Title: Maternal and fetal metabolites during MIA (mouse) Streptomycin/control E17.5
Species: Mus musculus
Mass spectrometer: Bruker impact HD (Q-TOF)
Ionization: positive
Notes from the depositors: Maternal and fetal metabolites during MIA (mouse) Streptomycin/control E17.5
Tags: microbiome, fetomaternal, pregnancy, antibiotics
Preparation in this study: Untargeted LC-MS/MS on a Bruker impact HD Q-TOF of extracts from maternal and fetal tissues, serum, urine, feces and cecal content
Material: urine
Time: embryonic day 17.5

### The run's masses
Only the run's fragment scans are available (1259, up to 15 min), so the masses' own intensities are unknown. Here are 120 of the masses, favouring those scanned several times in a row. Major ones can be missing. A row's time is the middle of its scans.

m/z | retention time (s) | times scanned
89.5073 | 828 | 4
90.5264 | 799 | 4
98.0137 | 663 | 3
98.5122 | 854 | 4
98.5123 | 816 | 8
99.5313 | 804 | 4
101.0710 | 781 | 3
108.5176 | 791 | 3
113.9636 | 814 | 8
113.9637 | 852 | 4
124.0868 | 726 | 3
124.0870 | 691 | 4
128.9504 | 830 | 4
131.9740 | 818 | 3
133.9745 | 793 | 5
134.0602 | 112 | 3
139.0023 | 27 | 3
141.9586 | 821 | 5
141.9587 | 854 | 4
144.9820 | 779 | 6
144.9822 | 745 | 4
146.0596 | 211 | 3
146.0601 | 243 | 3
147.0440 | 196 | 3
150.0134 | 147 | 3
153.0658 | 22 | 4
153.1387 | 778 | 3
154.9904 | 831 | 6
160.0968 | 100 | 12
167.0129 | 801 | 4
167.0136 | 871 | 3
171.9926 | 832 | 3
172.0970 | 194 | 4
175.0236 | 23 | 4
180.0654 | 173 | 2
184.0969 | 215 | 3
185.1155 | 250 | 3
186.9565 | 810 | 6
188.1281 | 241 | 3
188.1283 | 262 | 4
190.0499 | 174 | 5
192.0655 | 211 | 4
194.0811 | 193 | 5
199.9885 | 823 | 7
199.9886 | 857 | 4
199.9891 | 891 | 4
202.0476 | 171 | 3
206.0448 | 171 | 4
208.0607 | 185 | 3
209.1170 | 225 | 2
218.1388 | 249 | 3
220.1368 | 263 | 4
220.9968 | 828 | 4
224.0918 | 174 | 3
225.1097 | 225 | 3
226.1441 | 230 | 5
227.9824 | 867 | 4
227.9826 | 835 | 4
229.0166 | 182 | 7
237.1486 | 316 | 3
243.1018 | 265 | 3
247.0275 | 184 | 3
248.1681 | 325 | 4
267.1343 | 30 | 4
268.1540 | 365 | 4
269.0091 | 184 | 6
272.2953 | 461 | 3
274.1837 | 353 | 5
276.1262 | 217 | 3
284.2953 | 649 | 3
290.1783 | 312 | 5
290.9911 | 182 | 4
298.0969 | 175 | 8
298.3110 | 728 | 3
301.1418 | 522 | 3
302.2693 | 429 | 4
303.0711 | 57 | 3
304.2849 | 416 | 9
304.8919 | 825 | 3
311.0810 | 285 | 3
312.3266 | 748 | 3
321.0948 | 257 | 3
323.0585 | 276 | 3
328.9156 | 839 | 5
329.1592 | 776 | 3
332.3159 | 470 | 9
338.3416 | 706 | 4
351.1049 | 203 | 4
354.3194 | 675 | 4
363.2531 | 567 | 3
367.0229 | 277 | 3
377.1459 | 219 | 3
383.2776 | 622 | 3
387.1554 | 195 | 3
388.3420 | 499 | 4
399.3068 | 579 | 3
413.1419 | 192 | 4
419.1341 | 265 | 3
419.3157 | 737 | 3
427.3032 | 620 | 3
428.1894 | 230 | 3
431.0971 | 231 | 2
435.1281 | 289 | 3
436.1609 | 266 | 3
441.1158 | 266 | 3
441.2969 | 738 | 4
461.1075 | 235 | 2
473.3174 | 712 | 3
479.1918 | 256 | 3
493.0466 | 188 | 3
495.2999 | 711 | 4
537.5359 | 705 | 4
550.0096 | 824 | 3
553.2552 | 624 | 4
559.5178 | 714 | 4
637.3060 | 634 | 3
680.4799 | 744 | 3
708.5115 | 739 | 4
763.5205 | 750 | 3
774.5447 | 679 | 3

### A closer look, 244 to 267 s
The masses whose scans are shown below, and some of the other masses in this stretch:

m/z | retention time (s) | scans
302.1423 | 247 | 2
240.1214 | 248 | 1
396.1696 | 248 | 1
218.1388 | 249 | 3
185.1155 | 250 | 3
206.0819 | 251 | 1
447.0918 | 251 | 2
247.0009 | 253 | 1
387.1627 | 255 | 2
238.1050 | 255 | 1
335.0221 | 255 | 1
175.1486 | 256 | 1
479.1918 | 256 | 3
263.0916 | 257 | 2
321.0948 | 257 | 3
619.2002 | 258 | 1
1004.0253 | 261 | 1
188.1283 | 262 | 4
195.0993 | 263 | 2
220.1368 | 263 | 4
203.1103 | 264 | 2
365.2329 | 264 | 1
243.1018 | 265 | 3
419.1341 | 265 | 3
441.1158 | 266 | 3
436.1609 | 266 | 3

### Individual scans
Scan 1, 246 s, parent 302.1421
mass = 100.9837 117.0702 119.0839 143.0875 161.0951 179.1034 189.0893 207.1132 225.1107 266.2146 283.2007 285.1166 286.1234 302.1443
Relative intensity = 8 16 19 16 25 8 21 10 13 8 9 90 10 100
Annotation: Tentative composition C14H24NO4S+. A better scan would help confirm this. (p = 0.81).
Assigned peaks: 117.0702: C9H9+; 285.1166: C14H21O4S+ (loss of NH3); 302.1443: precursor

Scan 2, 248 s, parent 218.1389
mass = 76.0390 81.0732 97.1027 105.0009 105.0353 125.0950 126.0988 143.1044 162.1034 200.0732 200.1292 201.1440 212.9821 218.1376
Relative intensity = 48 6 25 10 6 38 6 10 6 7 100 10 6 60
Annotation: Tentative composition C10H20NO4+. This spectrum alone may not be enough to confirm it. (p = 0.55).
Assigned peaks: 76.0390: C2H6NO2+; 97.1027: C7H13+; 125.0950: C8H13O+ (loss of C2H7NO3); 200.1292: C10H18NO3+ (loss of H2O); 218.1376: precursor

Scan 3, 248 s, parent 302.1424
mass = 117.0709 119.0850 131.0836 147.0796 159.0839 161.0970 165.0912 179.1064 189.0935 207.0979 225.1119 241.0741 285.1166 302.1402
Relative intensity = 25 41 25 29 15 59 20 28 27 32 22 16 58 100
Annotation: Likely formula C14H23NO4S ([M+H]+, ion C14H24NO4S+). (p = 0.77).
Assigned peaks: 117.0709: C9H9+; 119.0850: C9H11+; 147.0796: C10H11O+; 159.0839: C8H15OS+; 161.0970: C11H13O+; 165.0912: C10H13O2+; 179.1064: C11H15O2+; 189.0935: C9H17O2S+; 225.1119: C12H17O4+ (loss of C2H7NS); 285.1166: C14H21O4S+ (loss of NH3); 302.1402: precursor

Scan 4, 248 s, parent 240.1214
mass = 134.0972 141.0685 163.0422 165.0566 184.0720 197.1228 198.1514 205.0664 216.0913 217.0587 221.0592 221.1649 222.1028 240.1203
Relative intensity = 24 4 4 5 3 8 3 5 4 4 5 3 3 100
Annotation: Ion formula C10H19NNaO4+; adduct and structure open. Another ion of the same compound would help confirm this.

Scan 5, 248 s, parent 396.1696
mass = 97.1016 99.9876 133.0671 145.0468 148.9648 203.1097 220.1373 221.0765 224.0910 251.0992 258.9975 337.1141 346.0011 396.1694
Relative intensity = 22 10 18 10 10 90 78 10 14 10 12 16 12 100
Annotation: Losses from the precursor: C6H8O6 to 220.1373.

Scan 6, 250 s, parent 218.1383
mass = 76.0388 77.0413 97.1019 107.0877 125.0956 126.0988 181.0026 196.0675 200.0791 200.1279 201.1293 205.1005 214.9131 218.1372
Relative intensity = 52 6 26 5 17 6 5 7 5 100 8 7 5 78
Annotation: Losses from the precursor: H2O to 200.1279. Ranked ion formulas (unconfirmed): C10H20NO4+ 0.96. Top candidate: [M+H]+ of C10H19NO4. If C10H20NO4+: peaks explained: 200.1279 C10H18NO3+, 125.0956 C8H13O+, 97.1019 C7H13+, 76.0388 C2H6NO2+.

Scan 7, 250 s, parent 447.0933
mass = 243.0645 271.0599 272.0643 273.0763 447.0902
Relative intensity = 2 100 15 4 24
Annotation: Likely formula C21H18O11 ([M+H]+, ion C21H19O11+). (p = 0.89).
Chance of each structure for C21H18O11 [M+H]+: O=C(O)C1OC(Oc2cc(O)c3c(=O)c(-c4ccc(O)cc4)coc3c2)C(O)C(O)C1O, p=0.16; not listed, p=0.84
Assigned peaks: 271.0599: C15H11O5+; 273.0763: C15H13O5+; 447.0902: precursor

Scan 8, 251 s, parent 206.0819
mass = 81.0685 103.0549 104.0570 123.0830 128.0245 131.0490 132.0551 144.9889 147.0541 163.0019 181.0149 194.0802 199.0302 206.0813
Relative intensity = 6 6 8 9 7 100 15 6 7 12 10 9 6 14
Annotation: Tentative composition C11H12NO3+. A better scan would help confirm this. (p = 0.72).
Assigned peaks: 103.0549: C8H7+; 131.0490: C9H7O+ (loss of C2H5NO2); 206.0813: precursor

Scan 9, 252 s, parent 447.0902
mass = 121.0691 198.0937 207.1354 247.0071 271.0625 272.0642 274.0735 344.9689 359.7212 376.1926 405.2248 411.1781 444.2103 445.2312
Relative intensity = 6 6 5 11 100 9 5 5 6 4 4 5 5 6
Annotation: Likely formula C21H18O11 ([M+H]+, ion C21H19O11+). A better scan would help confirm this. (p = 0.83).
Chance of each structure for C21H18O11 [M+H]+: O=C(O)C1OC(Oc2cc(O)c3c(=O)c(-c4ccc(O)cc4)coc3c2)C(O)C(O)C1O, p=0.15; not listed, p=0.85
Assigned peaks: 247.0071: C8H7O9+; 271.0625: C15H11O5+

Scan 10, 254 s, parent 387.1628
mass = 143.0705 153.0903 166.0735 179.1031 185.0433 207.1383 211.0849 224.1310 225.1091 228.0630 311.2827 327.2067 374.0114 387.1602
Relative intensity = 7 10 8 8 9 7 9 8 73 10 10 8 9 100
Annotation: Tentative composition C16H28NaO9+. (p = 0.57).
Assigned peaks: 143.0705: C7H11O3+; 207.1383: C13H19O2+; 225.1091: C10H18NaO4+; 387.1602: precursor

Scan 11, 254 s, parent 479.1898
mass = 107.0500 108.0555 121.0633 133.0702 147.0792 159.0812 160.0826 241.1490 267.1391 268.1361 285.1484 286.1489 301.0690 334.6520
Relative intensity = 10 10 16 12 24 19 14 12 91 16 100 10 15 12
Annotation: Ion formula C24H31O10+; adduct and structure open. A better scan would help confirm this. (p = 0.93).
Assigned peaks: 107.0500: C7H7O+; 159.0812: C11H11O+; 267.1391: C18H19O2+; 285.1484: C18H21O3+; 301.0690: C16H13O6+

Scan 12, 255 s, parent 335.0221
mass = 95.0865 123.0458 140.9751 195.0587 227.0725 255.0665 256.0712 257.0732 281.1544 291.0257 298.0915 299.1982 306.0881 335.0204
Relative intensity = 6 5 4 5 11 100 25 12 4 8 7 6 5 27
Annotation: Tentative composition C15H11O7S+. (p = 0.56).
Assigned peaks: 227.0725: C14H11O3+; 255.0665: C15H11O4+ (loss of SO3); 335.0204: precursor

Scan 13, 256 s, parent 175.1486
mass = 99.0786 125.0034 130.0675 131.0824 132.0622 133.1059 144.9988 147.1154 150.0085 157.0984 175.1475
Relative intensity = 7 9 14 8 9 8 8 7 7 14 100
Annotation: Tentative composition C13H19+. May be an in-source fragment.

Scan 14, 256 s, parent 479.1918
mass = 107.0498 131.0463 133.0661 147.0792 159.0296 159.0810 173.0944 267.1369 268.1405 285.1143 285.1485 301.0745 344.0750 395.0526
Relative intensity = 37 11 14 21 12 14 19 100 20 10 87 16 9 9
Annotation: Ion formula C24H31O10+; adduct and structure open. (p = 0.95).
Assigned peaks: 107.0498: C7H7O+; 133.0661: C9H9O+; 159.0296: C6H7O5+; 159.0810: C11H11O+; 267.1369: C18H19O2+; 285.1143: C17H17O4+; 285.1485: C18H21O3+

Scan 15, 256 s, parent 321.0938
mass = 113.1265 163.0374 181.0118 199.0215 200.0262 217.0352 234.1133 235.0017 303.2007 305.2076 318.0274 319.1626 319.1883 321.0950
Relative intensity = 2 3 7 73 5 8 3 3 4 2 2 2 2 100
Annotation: Likely formula C14H18O7 ([M+Na]+, ion C14H18NaO7+). (p = 0.77). Class: Organooxygen compounds.
Chance of each structure for C14H18O7 [M+Na]+: 2-Phenylethanol glucuronide, O=C(O)C1OC(OCCc2ccccc2)C(O)C(O)C1O, p=0.10; 3,4,5-trihydroxy-6-(1-phenylethoxy)oxane-2-carboxylic acid, CC(OC1OC(C(=O)O)C(O)C(O)C1O)c1ccccc1, p=0.05; Cc1ccc(OC2OC(C(=O)O)C(O)C(O)C2O)cc1C, p=0.04; not listed, p=0.81
Assigned peaks: 163.0374: C7H8NaO3+; 181.0118: C6H6NaO5+; 199.0215: C6H8NaO6+; 217.0352: C8H9O7+; 321.0950: precursor

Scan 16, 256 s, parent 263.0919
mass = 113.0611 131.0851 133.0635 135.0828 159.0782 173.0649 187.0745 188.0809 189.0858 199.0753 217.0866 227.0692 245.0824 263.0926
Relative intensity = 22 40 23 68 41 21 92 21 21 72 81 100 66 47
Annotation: Ion formula C14H15O5+; adduct and structure open. A better scan would help confirm this. (p = 0.94).
Assigned peaks: 113.0611: C6H9O2+; 131.0851: C10H11+; 187.0745: C12H11O2+ (loss of C2H4O3); 199.0753: C13H11O2+ (loss of CH2O2 + H2O); 217.0866: C13H13O3+ (loss of CH2O2); 227.0692: C14H11O3+ (loss of 2 H2O); 245.0824: C14H13O4+ (loss of H2O); 263.0926: precursor

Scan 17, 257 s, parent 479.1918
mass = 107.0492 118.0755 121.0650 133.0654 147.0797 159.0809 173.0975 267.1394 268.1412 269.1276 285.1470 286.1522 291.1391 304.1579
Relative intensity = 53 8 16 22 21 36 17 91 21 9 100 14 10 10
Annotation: Likely formula C24H30O10 ([M+H]+, ion C24H31O10+). (p = 0.93). Class: Lignan glycosides.
Chance of each structure for C24H30O10 [M+H]+: Enterodiol glucuronide, O=C(O)C1OC(Oc2cccc(CC(CO)C(CO)Cc3cccc(O)c3)c2)C(O)C(O)C1O, p=0.15; not listed, p=0.85
Assigned peaks: 107.0492: C7H7O+; 121.0650: C8H9O+; 133.0654: C9H9O+; 147.0797: C10H11O+; 159.0809: C11H11O+; 173.0975: C12H13O+; 267.1394: C18H19O2+; 285.1470: C18H21O3+

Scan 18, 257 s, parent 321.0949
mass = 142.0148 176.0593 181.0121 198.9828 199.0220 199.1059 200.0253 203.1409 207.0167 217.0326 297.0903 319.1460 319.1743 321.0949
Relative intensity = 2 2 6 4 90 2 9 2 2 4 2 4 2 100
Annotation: Likely formula C14H18O7 ([M+Na]+, ion C14H18NaO7+). (p = 0.80). Class: Organooxygen compounds.
Chance of each structure for C14H18O7 [M+Na]+: 2-Phenylethanol glucuronide, O=C(O)C1OC(OCCc2ccccc2)C(O)C(O)C1O, p=0.13; Cc1ccc(OC2OC(C(=O)O)C(O)C(O)C2O)cc1C, p=0.08; 3,4,5-trihydroxy-6-(1-phenylethoxy)oxane-2-carboxylic acid, CC(OC1OC(C(=O)O)C(O)C(O)C1O)c1ccccc1, p=0.05; 4-ethylphenol glucuronide, CCc1ccc(OC2OC(C(=O)O)C(O)C(O)C2O)cc1, p=0.05; not listed, p=0.69
Assigned peaks: 199.0220: C6H8NaO6+; 217.0326: C6H10NaO7+; 321.0949: precursor

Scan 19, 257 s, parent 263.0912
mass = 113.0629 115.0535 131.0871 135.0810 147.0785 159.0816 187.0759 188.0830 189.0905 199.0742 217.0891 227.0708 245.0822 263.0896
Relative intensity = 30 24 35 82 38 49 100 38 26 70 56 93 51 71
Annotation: Ion formula C14H15O5+; adduct and structure open. A better scan would help confirm this. (p = 0.94).
Assigned peaks: 115.0535: C9H7+; 131.0871: C10H11+; 135.0810: C9H11O+; 159.0816: C11H11O+; 187.0759: C12H11O2+ (loss of C2H4O3); 189.0905: C12H13O2+ (loss of C2H2O3); 199.0742: C13H11O2+ (loss of CH2O2 + H2O); 227.0708: C14H11O3+ (loss of 2 H2O); 245.0822: C14H13O4+ (loss of H2O); 263.0896: precursor

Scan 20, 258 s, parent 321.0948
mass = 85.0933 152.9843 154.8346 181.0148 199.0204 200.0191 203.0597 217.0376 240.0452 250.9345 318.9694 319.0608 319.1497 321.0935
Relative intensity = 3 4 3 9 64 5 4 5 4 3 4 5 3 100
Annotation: Likely formula C14H18O7 ([M+Na]+, ion C14H18NaO7+). (p = 0.78). Class: Organooxygen compounds.
Chance of each structure for C14H18O7 [M+Na]+: 2-Phenylethanol glucuronide, O=C(O)C1OC(OCCc2ccccc2)C(O)C(O)C1O, p=0.18; Cc1ccc(OC2OC(C(=O)O)C(O)C(O)C2O)cc1C, p=0.14; 4-ethylphenol glucuronide, CCc1ccc(OC2OC(C(=O)O)C(O)C(O)C2O)cc1, p=0.07; 3,4,5-trihydroxy-6-(1-phenylethoxy)oxane-2-carboxylic acid, CC(OC1OC(C(=O)O)C(O)C(O)C1O)c1ccccc1, p=0.04; not listed, p=0.57
Assigned peaks: 181.0148: C8H5O5+; 199.0204: C6H8NaO6+; 321.0935: precursor

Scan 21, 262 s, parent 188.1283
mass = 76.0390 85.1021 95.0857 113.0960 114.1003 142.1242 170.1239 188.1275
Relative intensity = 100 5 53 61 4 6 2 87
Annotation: Likely formula C9H17NO3 ([M+H]+, ion C9H18NO3+). (p = 0.98). Class: Carboxylic acids and derivatives.
Chance of each structure for C9H17NO3 [M+H]+: N-Heptanoylglycine, CCCCCCC(=O)NCC(=O)O, p=0.08; 4-methylhexanoylglycine, CCC(C)CCC(=O)NCC(=O)O, p=0.03; not listed, p=0.89
Assigned peaks: 76.0390: C2H6NO2+; 85.1021: C6H13+; 95.0857: C7H11+ (loss of C2H7NO3); 113.0960: C7H13O+ (loss of C2H5NO2); 142.1242: C8H16NO+ (loss of CH2O2); 188.1275: precursor

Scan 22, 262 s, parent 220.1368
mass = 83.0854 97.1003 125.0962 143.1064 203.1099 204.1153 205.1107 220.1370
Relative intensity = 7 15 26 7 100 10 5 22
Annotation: Tentative composition C10H22NO2S+. This spectrum alone may not be enough to confirm it. (p = 0.76).
Assigned peaks: 83.0854: C6H11+; 97.1003: C7H13+; 125.0962: C8H13O+; 143.1064: C8H15O2+ (loss of C2H7NS); 203.1099: C10H19O2S+ (loss of NH3); 220.1370: precursor

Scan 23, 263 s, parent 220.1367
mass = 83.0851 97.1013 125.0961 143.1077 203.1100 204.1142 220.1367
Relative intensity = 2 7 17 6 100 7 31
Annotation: Tentative composition C10H22NO2S+. This spectrum alone may not be enough to confirm it. (p = 0.77).
Assigned peaks: 97.1013: C7H13+; 125.0961: C8H13O+; 143.1077: C8H15O2+ (loss of C2H7NS); 203.1100: C10H19O2S+ (loss of NH3); 220.1367: precursor

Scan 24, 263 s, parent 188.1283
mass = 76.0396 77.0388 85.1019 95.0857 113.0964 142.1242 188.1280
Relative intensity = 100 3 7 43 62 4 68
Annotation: Likely formula C9H17NO3 ([M+H]+, ion C9H18NO3+). (p = 0.98). Class: Carboxylic acids and derivatives.
Chance of each structure for C9H17NO3 [M+H]+: N-Heptanoylglycine, CCCCCCC(=O)NCC(=O)O, p=0.08; 4-methylhexanoylglycine, CCC(C)CCC(=O)NCC(=O)O, p=0.03; not listed, p=0.89
Assigned peaks: 76.0396: C2H6NO2+; 85.1019: C6H13+; 95.0857: C7H11+ (loss of C2H7NO3); 113.0964: C7H13O+ (loss of C2H5NO2); 188.1280: precursor

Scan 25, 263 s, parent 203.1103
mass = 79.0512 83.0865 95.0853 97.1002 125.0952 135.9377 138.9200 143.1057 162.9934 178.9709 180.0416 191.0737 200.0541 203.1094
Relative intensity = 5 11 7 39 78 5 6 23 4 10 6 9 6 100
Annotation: Tentative composition C10H19O2S+. This spectrum alone may not be enough to confirm it. (p = 0.58).
Assigned peaks: 83.0865: C6H11+; 95.0853: C7H11+; 97.1002: C7H13+; 125.0952: C8H13O+ (loss of C2H6OS); 143.1057: C8H15O2+ (loss of C2H4S); 203.1094: precursor

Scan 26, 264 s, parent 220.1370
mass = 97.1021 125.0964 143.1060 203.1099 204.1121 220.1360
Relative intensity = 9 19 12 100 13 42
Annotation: Tentative composition C10H22NO2S+. This spectrum alone may not be enough to confirm it. (p = 0.80).
Assigned peaks: 97.1021: C7H13+; 125.0964: C8H13O+; 143.1060: C8H15O2+ (loss of C2H7NS); 203.1099: C10H19O2S+ (loss of NH3); 220.1360: precursor

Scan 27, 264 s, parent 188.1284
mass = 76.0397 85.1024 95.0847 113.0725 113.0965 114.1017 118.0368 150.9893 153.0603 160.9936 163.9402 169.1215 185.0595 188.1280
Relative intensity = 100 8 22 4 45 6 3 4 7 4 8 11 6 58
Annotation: Losses from the precursor: C2H5NO2 to 113.0965. Ranked ion formulas (unconfirmed): C9H18NO3+ 0.64. Top candidate: [M+H]+ of C9H17NO3. If C9H18NO3+: fragments: 113.0965 C7H13O+, 95.0847 C7H11+, 85.1024 C6H13+, 76.0397 C2H6NO2+.

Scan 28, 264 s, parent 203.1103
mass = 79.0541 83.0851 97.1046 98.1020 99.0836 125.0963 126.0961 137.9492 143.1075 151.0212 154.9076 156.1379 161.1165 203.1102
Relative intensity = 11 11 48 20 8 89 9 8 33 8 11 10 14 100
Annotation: Tentative composition C10H19O2S+. This spectrum alone may not be enough to confirm it. (p = 0.62).
Assigned peaks: 79.0541: C6H7+; 83.0851: C6H11+; 125.0963: C8H13O+ (loss of C2H6OS); 143.1075: C8H15O2+ (loss of C2H4S); 203.1102: precursor

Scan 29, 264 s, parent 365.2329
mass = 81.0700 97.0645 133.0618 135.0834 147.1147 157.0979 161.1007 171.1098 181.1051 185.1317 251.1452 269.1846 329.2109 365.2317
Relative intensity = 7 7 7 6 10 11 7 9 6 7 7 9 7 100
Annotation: Tentative composition C21H33O5+.

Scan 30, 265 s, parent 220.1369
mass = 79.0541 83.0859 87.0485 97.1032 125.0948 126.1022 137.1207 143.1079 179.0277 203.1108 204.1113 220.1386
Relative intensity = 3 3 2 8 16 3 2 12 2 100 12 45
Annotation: Tentative composition C10H22NO2S+. This spectrum alone may not be enough to confirm it. (p = 0.76).
Assigned peaks: 143.1079: C8H15O2+ (loss of C2H7NS); 203.1108: C10H19O2S+ (loss of NH3); 220.1386: precursor

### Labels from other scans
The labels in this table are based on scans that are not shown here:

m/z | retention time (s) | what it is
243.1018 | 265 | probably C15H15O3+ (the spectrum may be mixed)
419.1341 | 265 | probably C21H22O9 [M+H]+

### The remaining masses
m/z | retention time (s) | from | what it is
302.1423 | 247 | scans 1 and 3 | probably C14H23NO4S [M+H]+
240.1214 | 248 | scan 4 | probably C10H19NNaO4+
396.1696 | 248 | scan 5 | not assigned
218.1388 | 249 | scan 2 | tentatively C10H20NO4+
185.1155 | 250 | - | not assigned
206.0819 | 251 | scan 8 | tentatively C11H12NO3+
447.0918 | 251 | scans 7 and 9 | probably C21H18O11 [M+H]+
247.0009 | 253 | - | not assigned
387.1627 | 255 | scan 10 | tentatively C16H28NaO9+
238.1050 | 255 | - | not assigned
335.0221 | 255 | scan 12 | tentatively C15H11O7S+
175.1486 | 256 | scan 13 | tentatively C13H19+
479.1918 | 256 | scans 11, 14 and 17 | probably C24H30O10 [M+H]+
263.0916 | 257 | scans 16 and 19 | probably C14H15O5+
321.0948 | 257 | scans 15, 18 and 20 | probably C14H18O7 [M+Na]+
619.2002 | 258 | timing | probably [2M+Na]+ of the molecule that gives 321.0948 (C14H18O7)
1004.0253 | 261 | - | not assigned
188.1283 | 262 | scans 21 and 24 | probably C9H17NO3 [M+H]+
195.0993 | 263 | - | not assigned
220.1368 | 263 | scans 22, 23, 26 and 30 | tentatively C10H22NO2S+
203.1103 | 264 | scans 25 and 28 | tentatively C10H19O2S+
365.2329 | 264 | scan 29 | tentatively C21H33O5+
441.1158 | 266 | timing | probably [M+Na]+ of the molecule that gives 419.1341 (C21H22O9)
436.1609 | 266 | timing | probably [M+NH4]+ of the molecule that gives 419.1341 (C21H22O9)

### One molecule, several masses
- At 257 s, 2 masses probably come from one molecule, C14H18O7: 321.0948 [M+Na]+ and 619.2002 [2M+Na]+.
- At 265 s, 3 masses probably come from one molecule, C21H22O9: 419.1341 [M+H]+, 441.1158 [M+Na]+ and 436.1609 [M+NH4]+.